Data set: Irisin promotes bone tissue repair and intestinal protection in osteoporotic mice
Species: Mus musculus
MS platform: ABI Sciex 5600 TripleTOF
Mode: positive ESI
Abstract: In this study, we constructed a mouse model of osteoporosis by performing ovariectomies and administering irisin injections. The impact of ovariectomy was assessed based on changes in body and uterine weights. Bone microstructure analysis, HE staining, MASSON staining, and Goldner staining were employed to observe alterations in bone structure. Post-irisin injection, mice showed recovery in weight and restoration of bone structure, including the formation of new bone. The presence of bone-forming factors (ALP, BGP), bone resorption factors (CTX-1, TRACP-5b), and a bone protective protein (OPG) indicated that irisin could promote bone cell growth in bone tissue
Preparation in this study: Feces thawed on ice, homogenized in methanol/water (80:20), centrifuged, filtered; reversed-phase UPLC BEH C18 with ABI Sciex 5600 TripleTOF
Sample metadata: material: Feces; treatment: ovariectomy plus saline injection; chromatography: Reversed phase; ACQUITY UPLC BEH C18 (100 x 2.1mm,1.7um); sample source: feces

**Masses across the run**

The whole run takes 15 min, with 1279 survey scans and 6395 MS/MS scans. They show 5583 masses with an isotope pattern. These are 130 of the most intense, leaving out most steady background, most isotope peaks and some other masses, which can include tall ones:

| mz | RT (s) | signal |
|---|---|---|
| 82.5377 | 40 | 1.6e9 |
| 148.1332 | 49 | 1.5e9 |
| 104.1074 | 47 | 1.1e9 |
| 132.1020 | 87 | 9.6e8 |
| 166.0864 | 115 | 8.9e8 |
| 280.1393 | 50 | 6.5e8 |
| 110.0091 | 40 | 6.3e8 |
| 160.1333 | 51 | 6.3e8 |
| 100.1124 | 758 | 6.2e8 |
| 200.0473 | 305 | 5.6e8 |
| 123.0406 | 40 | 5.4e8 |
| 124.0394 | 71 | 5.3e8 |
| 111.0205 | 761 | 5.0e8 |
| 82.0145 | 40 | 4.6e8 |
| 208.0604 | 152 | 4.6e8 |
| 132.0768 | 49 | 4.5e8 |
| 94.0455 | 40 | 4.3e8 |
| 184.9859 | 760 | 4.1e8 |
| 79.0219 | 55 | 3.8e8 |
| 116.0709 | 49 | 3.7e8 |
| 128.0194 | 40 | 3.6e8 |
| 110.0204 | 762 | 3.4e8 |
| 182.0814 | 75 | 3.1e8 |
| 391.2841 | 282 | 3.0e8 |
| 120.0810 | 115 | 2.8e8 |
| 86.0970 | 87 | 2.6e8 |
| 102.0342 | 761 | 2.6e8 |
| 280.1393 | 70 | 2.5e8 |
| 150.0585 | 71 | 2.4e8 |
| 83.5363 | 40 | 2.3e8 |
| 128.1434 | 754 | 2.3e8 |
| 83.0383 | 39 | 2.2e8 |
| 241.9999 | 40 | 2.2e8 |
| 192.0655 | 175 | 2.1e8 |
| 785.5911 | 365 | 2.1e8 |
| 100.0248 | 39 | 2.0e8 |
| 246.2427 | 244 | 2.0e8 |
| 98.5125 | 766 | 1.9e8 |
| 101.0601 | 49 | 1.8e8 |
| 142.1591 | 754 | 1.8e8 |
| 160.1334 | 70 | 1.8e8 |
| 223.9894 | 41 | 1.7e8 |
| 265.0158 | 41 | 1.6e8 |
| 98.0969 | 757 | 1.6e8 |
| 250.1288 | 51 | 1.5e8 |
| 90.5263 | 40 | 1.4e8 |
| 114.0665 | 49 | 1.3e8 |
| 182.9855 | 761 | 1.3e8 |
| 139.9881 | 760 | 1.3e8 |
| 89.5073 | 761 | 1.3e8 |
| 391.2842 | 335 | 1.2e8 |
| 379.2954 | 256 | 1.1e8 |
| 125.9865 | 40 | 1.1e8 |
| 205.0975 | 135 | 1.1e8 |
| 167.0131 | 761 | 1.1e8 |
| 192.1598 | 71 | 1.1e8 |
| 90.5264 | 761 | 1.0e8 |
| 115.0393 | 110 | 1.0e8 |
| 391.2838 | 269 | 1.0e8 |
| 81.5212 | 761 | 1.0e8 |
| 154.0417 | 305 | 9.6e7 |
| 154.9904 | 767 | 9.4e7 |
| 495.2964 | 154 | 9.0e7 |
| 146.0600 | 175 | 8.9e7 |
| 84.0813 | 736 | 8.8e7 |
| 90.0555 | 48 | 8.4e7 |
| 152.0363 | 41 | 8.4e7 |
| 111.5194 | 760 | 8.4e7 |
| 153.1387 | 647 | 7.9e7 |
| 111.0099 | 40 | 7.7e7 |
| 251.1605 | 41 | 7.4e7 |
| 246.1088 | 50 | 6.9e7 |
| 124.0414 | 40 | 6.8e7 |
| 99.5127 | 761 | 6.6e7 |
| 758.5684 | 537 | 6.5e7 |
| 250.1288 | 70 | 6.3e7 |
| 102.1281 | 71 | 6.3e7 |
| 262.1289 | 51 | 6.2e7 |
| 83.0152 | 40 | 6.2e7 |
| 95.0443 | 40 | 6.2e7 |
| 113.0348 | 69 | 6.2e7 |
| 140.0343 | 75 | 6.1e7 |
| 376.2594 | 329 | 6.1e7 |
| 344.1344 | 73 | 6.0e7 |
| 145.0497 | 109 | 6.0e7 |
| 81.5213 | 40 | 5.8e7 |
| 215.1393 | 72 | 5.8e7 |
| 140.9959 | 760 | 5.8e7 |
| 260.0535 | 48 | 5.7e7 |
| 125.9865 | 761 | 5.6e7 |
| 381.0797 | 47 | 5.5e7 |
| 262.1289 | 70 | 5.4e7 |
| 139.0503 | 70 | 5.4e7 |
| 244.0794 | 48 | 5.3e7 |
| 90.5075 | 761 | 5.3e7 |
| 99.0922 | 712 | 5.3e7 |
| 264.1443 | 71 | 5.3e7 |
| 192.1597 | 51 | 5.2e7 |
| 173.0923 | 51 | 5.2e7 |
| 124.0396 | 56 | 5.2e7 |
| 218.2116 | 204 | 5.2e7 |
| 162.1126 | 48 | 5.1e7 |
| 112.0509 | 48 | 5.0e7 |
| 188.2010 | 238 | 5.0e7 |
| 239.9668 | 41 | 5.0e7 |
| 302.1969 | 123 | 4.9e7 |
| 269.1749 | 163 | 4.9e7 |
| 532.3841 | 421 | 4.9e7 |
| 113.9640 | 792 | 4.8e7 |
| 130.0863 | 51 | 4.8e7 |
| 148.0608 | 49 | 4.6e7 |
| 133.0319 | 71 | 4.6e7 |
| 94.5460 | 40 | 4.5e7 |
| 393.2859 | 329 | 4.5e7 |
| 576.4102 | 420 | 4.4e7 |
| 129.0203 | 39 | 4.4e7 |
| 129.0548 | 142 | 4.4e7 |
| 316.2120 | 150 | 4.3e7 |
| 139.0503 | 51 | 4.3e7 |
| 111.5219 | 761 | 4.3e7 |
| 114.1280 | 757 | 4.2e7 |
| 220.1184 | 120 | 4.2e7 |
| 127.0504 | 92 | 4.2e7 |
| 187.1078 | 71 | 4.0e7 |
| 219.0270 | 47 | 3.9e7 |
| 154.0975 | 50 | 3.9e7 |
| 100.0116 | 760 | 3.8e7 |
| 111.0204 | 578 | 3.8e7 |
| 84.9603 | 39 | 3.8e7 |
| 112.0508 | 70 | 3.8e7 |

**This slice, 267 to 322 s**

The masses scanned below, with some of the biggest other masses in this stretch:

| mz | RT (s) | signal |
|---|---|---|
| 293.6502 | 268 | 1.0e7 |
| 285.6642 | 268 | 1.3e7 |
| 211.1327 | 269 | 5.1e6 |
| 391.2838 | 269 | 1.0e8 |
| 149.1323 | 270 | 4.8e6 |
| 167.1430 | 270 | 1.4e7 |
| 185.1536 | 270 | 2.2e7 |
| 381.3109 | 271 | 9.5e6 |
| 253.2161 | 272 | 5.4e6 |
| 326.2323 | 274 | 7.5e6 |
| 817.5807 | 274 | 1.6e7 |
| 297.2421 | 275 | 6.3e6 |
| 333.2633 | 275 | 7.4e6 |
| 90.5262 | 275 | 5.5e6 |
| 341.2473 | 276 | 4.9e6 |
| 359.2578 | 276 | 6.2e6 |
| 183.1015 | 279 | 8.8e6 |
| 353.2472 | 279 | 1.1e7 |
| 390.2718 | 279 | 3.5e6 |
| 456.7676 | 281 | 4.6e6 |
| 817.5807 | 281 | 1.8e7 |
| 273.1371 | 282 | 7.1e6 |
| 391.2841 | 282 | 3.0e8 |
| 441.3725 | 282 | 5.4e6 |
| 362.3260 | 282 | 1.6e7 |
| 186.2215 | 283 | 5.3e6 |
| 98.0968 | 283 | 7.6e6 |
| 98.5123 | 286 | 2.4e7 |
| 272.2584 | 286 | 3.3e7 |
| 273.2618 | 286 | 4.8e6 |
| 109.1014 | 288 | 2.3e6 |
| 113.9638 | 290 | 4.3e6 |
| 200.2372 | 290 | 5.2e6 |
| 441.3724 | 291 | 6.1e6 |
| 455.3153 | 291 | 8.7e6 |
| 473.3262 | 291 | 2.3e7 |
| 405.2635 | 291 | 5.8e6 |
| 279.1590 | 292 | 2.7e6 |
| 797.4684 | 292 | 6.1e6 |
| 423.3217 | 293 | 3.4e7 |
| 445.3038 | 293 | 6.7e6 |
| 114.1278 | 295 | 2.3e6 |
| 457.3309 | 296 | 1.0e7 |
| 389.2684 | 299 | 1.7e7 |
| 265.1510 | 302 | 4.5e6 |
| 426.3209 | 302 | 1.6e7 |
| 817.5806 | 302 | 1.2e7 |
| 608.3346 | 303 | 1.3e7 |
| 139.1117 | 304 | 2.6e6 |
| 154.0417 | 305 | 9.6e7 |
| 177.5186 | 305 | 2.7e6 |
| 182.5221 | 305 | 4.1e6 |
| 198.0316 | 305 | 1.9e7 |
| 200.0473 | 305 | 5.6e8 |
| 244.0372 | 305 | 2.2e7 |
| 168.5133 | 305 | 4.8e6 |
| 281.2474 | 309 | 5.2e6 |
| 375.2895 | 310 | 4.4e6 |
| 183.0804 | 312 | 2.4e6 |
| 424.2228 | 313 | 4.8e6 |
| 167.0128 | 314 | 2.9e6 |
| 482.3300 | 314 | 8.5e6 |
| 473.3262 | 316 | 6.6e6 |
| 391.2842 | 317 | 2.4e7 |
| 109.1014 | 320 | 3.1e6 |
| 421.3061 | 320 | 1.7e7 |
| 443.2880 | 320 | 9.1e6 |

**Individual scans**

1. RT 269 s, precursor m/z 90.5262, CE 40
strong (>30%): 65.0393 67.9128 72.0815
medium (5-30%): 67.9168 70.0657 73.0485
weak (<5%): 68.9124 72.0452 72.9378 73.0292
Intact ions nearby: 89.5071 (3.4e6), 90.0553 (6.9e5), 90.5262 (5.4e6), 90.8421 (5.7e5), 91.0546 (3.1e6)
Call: Not annotated. The spectrum may be mixed.

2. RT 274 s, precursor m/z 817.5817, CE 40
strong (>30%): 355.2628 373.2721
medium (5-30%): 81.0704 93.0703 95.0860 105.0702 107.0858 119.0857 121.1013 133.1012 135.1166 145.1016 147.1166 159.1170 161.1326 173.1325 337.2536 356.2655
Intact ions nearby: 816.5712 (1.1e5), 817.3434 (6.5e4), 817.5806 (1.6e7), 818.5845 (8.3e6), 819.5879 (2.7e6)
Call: The ion is C48H81O10+.

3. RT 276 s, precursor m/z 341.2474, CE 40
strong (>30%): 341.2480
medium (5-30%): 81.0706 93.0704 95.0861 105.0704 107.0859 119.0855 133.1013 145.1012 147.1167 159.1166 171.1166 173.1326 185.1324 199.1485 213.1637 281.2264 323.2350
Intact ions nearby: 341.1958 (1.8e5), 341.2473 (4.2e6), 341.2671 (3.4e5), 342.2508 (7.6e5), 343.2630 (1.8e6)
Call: C23H33O2+; most likely C23H36O4 as [M+H-2H2O]+. No structure assigned. Confidence 0.85. Likely class: Steroids and steroid derivatives.
Candidates for C23H36O4 [M+H-2H2O]+, with the chance of each: CC(CC(=O)O)C1CCC2C3C=CC4CC(O)CCC4(C)C3CC(O)C12C, p=0.08; CC(CC(=O)O)C1C=CC2C3C(O)CC4CC(O)CCC4(C)C3CCC12C (in silico), p=0.03; not listed, p=0.89
Annotated peaks: 341.2480 C23H33O2+ (precursor); 281.2264 C21H29+; 213.1637 C16H21+; 199.1485 C15H19+; 185.1324 C14H17+; 173.1326 C13H17+; 171.1166 C13H15+; 159.1166 C12H15+; 147.1167 C11H15+; 145.1012 C11H13+; 133.1013 C10H13+; 119.0855 C9H11+; 107.0859 C8H11+; 105.0704 C8H9+; 95.0861 C7H11+; 93.0704 C7H9+; 81.0706 C6H9+

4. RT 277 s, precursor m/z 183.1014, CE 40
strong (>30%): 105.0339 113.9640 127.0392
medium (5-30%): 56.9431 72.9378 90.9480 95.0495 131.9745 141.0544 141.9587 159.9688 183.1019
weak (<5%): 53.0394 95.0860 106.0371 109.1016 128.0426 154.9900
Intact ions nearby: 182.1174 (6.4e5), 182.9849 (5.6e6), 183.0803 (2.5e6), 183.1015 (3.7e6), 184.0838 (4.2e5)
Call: Ion formula probably C10H15O3+. Confidence 0.68. The spectrum may be mixed.
Annotated peaks: 183.1019 C10H15O3+ (precursor); 141.0544 C7H9O3+; 127.0392 C6H7O3+; 105.0339 C7H5O+; 95.0495 C6H7O+

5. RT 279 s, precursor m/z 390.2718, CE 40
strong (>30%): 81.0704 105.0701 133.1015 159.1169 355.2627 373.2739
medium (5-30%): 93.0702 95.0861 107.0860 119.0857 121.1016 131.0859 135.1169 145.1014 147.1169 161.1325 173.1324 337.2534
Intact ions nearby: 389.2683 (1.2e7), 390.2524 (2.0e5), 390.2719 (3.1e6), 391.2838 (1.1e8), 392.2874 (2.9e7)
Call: C24H37O4+; most likely C24H36O4 as [M+H]+. No structure assigned. Confidence 0.75. Likely class: Steroids and steroid derivatives. The selected precursor is its M+1 isotope peak.

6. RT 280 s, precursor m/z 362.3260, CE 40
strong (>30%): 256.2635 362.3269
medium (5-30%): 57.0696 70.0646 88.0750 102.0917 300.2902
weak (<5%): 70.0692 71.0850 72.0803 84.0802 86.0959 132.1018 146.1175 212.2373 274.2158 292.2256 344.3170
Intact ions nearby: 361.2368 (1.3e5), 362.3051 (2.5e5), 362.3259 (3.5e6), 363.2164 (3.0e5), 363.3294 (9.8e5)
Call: Tentatively CCCCCCCCCCCCN(CCOCCO)CCOCCO or a related isomer (C20H43NO4, [M+H]+). Confidence 0.55.
Annotated peaks: 362.3269 C20H44NO4+ (precursor); 344.3170 C20H42NO3+; 300.2902 C18H38NO2+; 256.2635 C16H34NO+; 212.2373 C14H30N+; 146.1175 C7H16NO2+; 132.1018 C6H14NO2+; 102.0917 C5H12NO+; 86.0959 C5H12N+; 84.0802 C5H10N+; 72.0803 C4H10N+; 71.0850 C5H11+; 70.0646 C4H8N+; 57.0696 C4H9+

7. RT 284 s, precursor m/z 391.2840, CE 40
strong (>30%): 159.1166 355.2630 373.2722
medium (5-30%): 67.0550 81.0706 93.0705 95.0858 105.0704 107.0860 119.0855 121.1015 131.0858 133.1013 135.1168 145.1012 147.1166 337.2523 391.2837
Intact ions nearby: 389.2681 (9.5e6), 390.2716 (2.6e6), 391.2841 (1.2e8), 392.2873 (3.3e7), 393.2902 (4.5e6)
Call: The ion is C24H39O4+. Confidence 1.00. Likely class: Steroids and steroid derivatives.
Annotated peaks: 391.2837 C24H39O4+ (precursor); 355.2630 C24H35O2+; 159.1166 C12H15+; 147.1166 C11H15+; 145.1012 C11H13+; 135.1168 C10H15+; 133.1013 C10H13+; 131.0858 C10H11+; 121.1015 C9H13+; 119.0855 C9H11+; 107.0860 C8H11+; 105.0704 C8H9+; 95.0858 C7H11+; 93.0705 C7H9+; 81.0706 C6H9+; 67.0550 C5H7+

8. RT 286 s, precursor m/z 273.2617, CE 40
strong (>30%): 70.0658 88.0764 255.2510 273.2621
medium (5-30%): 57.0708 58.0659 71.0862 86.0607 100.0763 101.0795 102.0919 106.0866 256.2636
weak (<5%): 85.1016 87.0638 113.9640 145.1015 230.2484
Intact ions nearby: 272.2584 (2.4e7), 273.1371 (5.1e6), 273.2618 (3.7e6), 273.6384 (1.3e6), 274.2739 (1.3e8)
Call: C16H34NO2+; most likely C16H33NO2 as [M+H]+. No structure assigned. The selected precursor is its M+1 isotope peak. Confidence 0.72. The spectrum may be mixed.

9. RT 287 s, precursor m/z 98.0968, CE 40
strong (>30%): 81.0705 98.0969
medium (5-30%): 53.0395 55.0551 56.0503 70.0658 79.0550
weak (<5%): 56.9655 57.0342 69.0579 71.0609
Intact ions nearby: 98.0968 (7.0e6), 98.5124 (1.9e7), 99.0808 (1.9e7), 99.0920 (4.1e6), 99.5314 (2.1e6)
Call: C6H12N+; most likely C6H11N as [M+H]+. No structure assigned. Confidence 0.72. The spectrum may be mixed.
Annotated peaks: 98.0969 C6H12N+ (precursor); 81.0705 C6H9+; 70.0658 C4H8N+; 56.0503 C3H6N+; 55.0551 C4H7+; 53.0395 C4H5+

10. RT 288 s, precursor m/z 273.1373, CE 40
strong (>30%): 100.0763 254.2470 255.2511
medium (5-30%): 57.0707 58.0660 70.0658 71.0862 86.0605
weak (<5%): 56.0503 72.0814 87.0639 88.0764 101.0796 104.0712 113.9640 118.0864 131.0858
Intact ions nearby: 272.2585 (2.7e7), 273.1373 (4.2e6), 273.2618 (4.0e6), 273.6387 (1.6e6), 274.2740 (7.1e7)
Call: Small ions: 100.0763 C5H10NO+, 86.0605 C4H8NO+, 71.0862 C5H11+, 70.0658 C4H8N+, 58.0660 C3H8N+, 57.0707 C4H9+. The spectrum may be mixed.

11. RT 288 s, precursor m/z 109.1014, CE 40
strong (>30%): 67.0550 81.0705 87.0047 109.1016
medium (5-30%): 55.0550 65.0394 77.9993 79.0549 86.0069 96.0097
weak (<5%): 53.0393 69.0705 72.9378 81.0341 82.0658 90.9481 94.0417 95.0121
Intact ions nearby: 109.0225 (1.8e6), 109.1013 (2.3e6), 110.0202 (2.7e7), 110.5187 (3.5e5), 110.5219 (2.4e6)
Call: The ion is C8H13+. The spectrum may be mixed.

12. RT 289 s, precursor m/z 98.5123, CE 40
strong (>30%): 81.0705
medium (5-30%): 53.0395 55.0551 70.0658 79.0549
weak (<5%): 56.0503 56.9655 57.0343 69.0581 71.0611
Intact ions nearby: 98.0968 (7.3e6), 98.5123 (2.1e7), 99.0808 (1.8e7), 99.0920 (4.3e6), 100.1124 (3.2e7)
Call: Unknown. The spectrum may be mixed.

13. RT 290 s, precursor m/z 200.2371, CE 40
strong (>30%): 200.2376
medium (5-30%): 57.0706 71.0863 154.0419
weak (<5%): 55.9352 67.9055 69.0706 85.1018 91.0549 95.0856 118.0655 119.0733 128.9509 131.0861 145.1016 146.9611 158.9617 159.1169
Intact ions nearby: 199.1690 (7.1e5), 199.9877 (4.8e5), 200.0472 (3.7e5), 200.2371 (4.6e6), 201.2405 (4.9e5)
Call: Ion formula probably C13H30N+. Confidence 0.81. Likely class: Organonitrogen compounds.
Annotated peaks: 200.2376 C13H30N+ (precursor); 85.1018 C6H13+; 71.0863 C5H11+; 69.0706 C5H9+; 57.0706 C4H9+

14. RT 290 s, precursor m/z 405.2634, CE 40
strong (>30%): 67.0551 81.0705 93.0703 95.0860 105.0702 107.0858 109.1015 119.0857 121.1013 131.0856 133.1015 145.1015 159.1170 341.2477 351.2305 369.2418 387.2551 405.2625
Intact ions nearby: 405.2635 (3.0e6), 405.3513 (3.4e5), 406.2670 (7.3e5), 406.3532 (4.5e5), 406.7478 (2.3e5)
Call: C24H37O5+; most likely C24H36O5 as [M+H]+. No structure assigned. Confidence 0.86. Likely class: Steroids and steroid derivatives.
Candidates for C24H36O5 [M+H]+, with the chance of each: 6,7-diketolithocholic acid, CC(CCC(=O)O)C1CCC2C3C(=O)C(=O)C4CC(O)CCC4(C)C3CCC12C, p=0.05; CC(CCC(=O)O)C1CCC2C3CCC4CC(O)C(=O)C(=O)C4(C)C3CCC12C, p=0.04; 2beta,3beta-Dihydroxy-6-oxo-5alpha-chol-7-en-24-oic acid, CC(CCC(=O)O)C1CCC2C3=CC(=O)C4CC(O)C(O)CC4(C)C3CCC21C, p=0.04; not listed, p=0.87
Annotated peaks: 405.2625 C24H37O5+ (precursor); 387.2551 C24H35O4+; 341.2477 C23H33O2+; 159.1170 C12H15+; 145.1015 C11H13+; 133.1015 C10H13+; 131.0856 C10H11+; 121.1013 C9H13+; 119.0857 C9H11+; 109.1015 C8H13+; 107.0858 C8H11+; 105.0702 C8H9+; 95.0860 C7H11+; 93.0703 C7H9+; 81.0705 C6H9+; 67.0551 C5H7+

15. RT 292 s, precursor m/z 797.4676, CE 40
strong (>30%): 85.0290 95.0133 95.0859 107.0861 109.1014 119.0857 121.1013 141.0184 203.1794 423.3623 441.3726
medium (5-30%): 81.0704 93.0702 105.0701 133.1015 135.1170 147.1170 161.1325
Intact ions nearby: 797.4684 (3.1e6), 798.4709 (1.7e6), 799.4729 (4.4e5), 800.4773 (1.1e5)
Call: Tentatively Soyasaponin III, CC1(C)CC(O)C2(C)CCC3(C)C(=CCC4C5(C)CCC(OC6OC(C(=O)O)C(O)C(O)C6OC6OC(CO)C(O)C(O)C6O)C(C)(CO)C5CCC43C)C2C1 or a related isomer (C42H68O14, [M+H]+). Confidence 0.52.
Candidates for C42H68O14 [M+H]+, with the chance of each: Soyasaponin III, CC1(C)CC(O)C2(C)CCC3(C)C(=CCC4C5(C)CCC(OC6OC(C(=O)O)C(O)C(O)C6OC6OC(CO)C(O)C(O)C6O)C(C)(CO)C5CCC43C)C2C1, p=0.29; not listed, p=0.71
Annotated peaks: 441.3726 C30H49O2+; 423.3623 C30H47O+; 203.1794 C15H23+; 161.1325 C12H17+; 147.1170 C11H15+; 141.0184 C6H5O4+; 135.1170 C10H15+; 133.1015 C10H13+; 121.1013 C9H13+; 119.0857 C9H11+; 109.1014 C8H13+; 107.0861 C8H11+; 105.0701 C8H9+; 95.0859 C7H11+; 95.0133 C5H3O2+; 93.0702 C7H9+; 85.0290 C4H5O2+; 81.0704 C6H9+

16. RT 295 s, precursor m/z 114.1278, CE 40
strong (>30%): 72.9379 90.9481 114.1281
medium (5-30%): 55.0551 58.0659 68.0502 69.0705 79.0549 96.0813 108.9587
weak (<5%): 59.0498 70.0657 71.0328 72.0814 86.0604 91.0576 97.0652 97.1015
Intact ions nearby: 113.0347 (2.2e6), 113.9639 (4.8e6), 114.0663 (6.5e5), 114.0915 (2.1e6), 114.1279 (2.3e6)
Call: Ion formula probably C7H16N+. The spectrum may be mixed.

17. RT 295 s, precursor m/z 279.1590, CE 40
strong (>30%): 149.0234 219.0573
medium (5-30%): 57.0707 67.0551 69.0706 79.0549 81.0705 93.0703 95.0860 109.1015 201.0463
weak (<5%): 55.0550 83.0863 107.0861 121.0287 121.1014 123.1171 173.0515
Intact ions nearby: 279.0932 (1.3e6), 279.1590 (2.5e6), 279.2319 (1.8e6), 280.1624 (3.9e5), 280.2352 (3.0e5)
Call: Tentatively Dibutyl phthalate, CCCCOC(=O)c1ccccc1C(=O)OCCCC or a related isomer (C16H22O4, [M+H]+). Confidence 0.65. Likely class: Benzene and substituted derivatives. The spectrum may be mixed.
Annotated peaks: 149.0234 C8H5O3+; 123.1171 C9H15+; 121.1014 C9H13+; 109.1015 C8H13+; 95.0860 C7H11+; 93.0703 C7H9+; 81.0705 C6H9+; 79.0549 C6H7+; 69.0706 C5H9+; 67.0551 C5H7+; 57.0707 C4H9+; 55.0550 C4H7+

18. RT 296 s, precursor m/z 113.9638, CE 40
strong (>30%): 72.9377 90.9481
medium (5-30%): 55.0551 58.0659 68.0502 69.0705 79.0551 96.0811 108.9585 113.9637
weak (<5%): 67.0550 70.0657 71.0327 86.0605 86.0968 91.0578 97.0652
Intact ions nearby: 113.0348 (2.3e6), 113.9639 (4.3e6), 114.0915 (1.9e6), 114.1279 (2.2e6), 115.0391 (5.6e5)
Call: Likely iron adduct ion: FeC2H4NO+. Confidence 0.97. The spectrum may be mixed.

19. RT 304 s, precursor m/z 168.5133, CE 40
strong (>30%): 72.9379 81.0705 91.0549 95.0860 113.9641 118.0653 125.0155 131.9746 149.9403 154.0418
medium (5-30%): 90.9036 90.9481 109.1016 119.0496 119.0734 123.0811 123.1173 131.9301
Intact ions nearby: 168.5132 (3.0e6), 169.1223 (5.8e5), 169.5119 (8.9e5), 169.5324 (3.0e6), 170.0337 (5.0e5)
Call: No annotation.

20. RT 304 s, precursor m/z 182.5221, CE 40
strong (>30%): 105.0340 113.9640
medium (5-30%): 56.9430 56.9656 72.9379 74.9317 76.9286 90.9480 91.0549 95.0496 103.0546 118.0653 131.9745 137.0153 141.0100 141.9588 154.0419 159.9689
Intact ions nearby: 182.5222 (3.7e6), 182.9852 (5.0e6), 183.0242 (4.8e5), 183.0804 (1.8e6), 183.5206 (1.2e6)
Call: No annotation. The spectrum may be mixed.

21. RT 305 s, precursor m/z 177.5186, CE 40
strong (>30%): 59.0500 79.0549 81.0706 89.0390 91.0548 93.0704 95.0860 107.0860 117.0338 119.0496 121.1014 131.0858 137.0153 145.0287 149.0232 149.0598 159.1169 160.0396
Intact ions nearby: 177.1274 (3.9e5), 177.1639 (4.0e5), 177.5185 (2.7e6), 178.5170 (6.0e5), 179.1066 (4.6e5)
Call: Unknown.

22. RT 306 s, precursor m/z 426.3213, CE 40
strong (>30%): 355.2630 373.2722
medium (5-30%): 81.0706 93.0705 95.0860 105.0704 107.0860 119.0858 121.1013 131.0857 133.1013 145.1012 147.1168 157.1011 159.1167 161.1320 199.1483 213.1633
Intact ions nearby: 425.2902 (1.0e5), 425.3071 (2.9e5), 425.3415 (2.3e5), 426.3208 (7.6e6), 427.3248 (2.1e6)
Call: Putatively cholic acid (C24H40O5, [M+NH4]+): CC(CCC(=O)O)C1CCC2C3C(O)CC4CC(O)CCC4(C)C3CC(O)C12C.
Annotated peaks: 355.2630 C24H35O2+; 199.1483 C15H19+; 161.1320 C12H17+; 159.1167 C12H15+; 157.1011 C12H13+; 147.1168 C11H15+; 145.1012 C11H13+; 133.1013 C10H13+; 131.0857 C10H11+; 121.1013 C9H13+; 119.0858 C9H11+; 107.0860 C8H11+; 105.0704 C8H9+; 95.0860 C7H11+; 93.0705 C7H9+; 81.0706 C6H9+

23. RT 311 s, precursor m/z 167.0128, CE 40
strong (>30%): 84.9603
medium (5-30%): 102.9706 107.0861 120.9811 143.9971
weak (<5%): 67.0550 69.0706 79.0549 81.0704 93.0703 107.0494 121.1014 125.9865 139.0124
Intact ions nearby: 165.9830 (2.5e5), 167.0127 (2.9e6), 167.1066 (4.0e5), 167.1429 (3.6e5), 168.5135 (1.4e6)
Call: Likely inorganic or metal-containing ion. Confidence 0.80.

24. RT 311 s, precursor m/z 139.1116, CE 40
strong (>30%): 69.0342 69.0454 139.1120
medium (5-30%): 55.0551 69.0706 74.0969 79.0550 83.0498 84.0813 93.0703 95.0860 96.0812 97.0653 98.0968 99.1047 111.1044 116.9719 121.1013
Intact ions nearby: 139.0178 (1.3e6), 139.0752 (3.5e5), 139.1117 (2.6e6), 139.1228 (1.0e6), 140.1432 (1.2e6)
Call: Small ions: 121.1013 C9H13+, 98.0968 C6H12N+, 97.0653 C6H9O+, 96.0812 C6H10N+, 95.0860 C7H11+, 93.0703 C7H9+, 84.0813 C5H10N+, 83.0498 C5H7O+, 79.0550 C6H7+, 69.0706 C5H9+, 69.0454 C3H5N2+, 69.0342 C4H5O+, 55.0551 C4H7+. Often a marker: 84.0813 (lysine or pipecolate immonium); isomers are possible. The spectrum may be mixed.

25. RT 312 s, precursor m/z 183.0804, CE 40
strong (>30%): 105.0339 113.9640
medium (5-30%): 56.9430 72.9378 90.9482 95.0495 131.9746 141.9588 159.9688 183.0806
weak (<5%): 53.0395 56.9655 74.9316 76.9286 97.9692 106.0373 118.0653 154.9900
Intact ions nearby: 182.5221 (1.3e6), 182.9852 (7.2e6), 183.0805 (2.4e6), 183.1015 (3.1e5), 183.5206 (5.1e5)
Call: Ion formula probably C13H11O+. Much of the strong signal is not assigned to this ion. The spectrum may be mixed.

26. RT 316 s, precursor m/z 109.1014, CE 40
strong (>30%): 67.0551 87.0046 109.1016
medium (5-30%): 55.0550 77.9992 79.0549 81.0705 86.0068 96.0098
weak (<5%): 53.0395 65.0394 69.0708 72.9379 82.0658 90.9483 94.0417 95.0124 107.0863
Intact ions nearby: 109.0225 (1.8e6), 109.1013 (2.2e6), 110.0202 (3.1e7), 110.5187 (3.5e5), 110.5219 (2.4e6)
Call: The ion is C8H13+. Much of the strong signal is not assigned to this ion. The spectrum may be mixed.

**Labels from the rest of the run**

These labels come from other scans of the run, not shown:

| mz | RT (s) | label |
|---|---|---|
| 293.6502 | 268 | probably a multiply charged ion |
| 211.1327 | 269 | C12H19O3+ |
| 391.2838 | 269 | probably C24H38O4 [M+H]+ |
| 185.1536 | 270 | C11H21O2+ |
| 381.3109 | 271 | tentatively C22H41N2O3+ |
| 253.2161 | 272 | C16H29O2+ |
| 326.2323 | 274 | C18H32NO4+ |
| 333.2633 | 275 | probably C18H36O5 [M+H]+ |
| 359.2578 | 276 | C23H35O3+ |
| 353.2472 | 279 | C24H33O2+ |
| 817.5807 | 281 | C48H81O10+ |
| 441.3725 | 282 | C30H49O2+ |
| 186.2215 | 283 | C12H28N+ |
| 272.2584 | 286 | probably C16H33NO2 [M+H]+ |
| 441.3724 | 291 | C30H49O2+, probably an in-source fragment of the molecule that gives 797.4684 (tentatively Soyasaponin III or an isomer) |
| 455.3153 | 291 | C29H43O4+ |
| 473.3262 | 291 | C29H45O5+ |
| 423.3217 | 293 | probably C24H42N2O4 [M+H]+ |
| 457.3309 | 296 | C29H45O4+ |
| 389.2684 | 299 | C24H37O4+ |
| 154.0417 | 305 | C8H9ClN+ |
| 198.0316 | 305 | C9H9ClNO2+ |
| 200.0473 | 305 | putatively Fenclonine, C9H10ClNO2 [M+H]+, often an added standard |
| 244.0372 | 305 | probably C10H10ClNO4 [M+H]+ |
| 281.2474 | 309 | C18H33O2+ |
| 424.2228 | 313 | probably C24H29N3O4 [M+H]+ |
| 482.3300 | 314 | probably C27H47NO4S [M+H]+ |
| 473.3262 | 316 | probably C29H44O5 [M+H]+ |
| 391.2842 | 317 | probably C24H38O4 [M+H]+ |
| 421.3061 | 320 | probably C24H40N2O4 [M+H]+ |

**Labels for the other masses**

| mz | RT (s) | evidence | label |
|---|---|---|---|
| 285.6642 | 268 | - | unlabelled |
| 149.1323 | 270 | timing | probably [M+H-2H2O]+ of the molecule that gives 185.1536 (C11H20O2) |
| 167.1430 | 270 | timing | probably [M+H-H2O]+ of the molecule that gives 185.1536 (C11H20O2) |
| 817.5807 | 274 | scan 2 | probably C48H81O10+ |
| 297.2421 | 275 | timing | probably [M+H-2H2O]+ of the molecule that gives 333.2633 (C18H36O5) |
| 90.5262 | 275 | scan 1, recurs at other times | unlabelled (perhaps background, or a peak's tail) |
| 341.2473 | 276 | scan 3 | probably C23H36O4 [M+H-2H2O]+ |
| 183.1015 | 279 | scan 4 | tentatively C10H15O3+ (the spectrum may be mixed) |
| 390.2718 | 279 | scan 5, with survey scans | probably an isotope peak of 389.2683 |
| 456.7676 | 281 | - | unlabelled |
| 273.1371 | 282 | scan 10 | unlabelled |
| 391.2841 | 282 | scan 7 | C24H39O4+ |
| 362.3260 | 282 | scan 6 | tentatively CCCCCCCCCCCCN(CCOCCO)CCOCCO or an isomer, C20H43NO4 [M+H]+, usually a lab contaminant |
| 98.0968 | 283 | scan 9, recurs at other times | probably C6H11N [M+H]+ (the spectrum may be mixed) (perhaps background, or a peak's tail) |
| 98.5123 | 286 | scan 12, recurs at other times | unlabelled (perhaps background, or a peak's tail) |
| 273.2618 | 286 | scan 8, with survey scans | probably an isotope peak of 272.2584 |
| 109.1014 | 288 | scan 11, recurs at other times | probably C8H13+ (the spectrum may be mixed) (perhaps background, or a peak's tail) |
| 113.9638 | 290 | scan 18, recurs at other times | probably an iron adduct ion (perhaps background, or a peak's tail) |
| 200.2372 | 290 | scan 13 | tentatively C13H30N+ |
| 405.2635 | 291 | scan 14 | probably C24H36O5 [M+H]+ |
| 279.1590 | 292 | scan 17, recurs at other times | tentatively Dibutyl phthalate or an isomer, C16H22O4 [M+H]+ (the spectrum may be mixed), usually a lab contaminant (perhaps background, or a peak's tail) |
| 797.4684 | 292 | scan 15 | tentatively Soyasaponin III or an isomer, C42H68O14 [M+H]+ |
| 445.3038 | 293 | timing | probably [M+Na]+ of the molecule that gives 423.3217 (C24H42N2O4) |
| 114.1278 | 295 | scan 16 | tentatively C7H16N+ (the spectrum may be mixed) |
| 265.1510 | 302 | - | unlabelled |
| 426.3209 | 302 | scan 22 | putatively cholic acid, C24H40O5 [M+NH4]+ |
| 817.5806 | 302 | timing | probably [2M+H]+ of the molecule that gives 426.3209 (putatively cholic acid) |
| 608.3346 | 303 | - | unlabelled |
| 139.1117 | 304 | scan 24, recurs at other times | unlabelled (perhaps background, or a peak's tail) |
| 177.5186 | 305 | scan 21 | unlabelled |
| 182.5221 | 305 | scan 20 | unlabelled |
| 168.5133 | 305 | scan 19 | unlabelled |
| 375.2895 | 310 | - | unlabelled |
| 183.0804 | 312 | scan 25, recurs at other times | tentatively C13H11O+ (the spectrum may be mixed) (perhaps background, or a peak's tail) |
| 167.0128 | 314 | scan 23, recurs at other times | probably an inorganic or metal-containing ion (perhaps background, or a peak's tail) |
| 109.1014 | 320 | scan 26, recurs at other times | probably C8H13+ (the spectrum may be mixed) (perhaps background, or a peak's tail) |
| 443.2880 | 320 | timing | probably [M+Na]+ of the molecule that gives 421.3061 (C24H40N2O4) |

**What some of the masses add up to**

- At 270 s, 3 masses probably come from one molecule, C11H20O2: 185.1536 [M+H]+, 167.1430 [M+H-H2O]+ and 149.1323 [M+H-2H2O]+.
- At 275 s, 2 masses probably come from one molecule, C18H36O5: 333.2633 [M+H]+ and 297.2421 [M+H-2H2O]+.
- At 292 s, 2 masses probably come from one molecule, tentatively Soyasaponin III or an isomer (C42H68O14): 797.4684 [M+H]+ and 441.3724 fragment.
- At 293 s, 2 masses probably come from one molecule, C24H42N2O4: 423.3217 [M+H]+ and 445.3038 [M+Na]+.
- At 302 s, 2 masses probably come from one molecule, putatively cholic acid (C24H40O5): 426.3209 [M+NH4]+ and 817.5806 [2M+H]+.
- At 320 s, 2 masses probably come from one molecule, C24H40N2O4: 421.3061 [M+H]+ and 443.2880 [M+Na]+.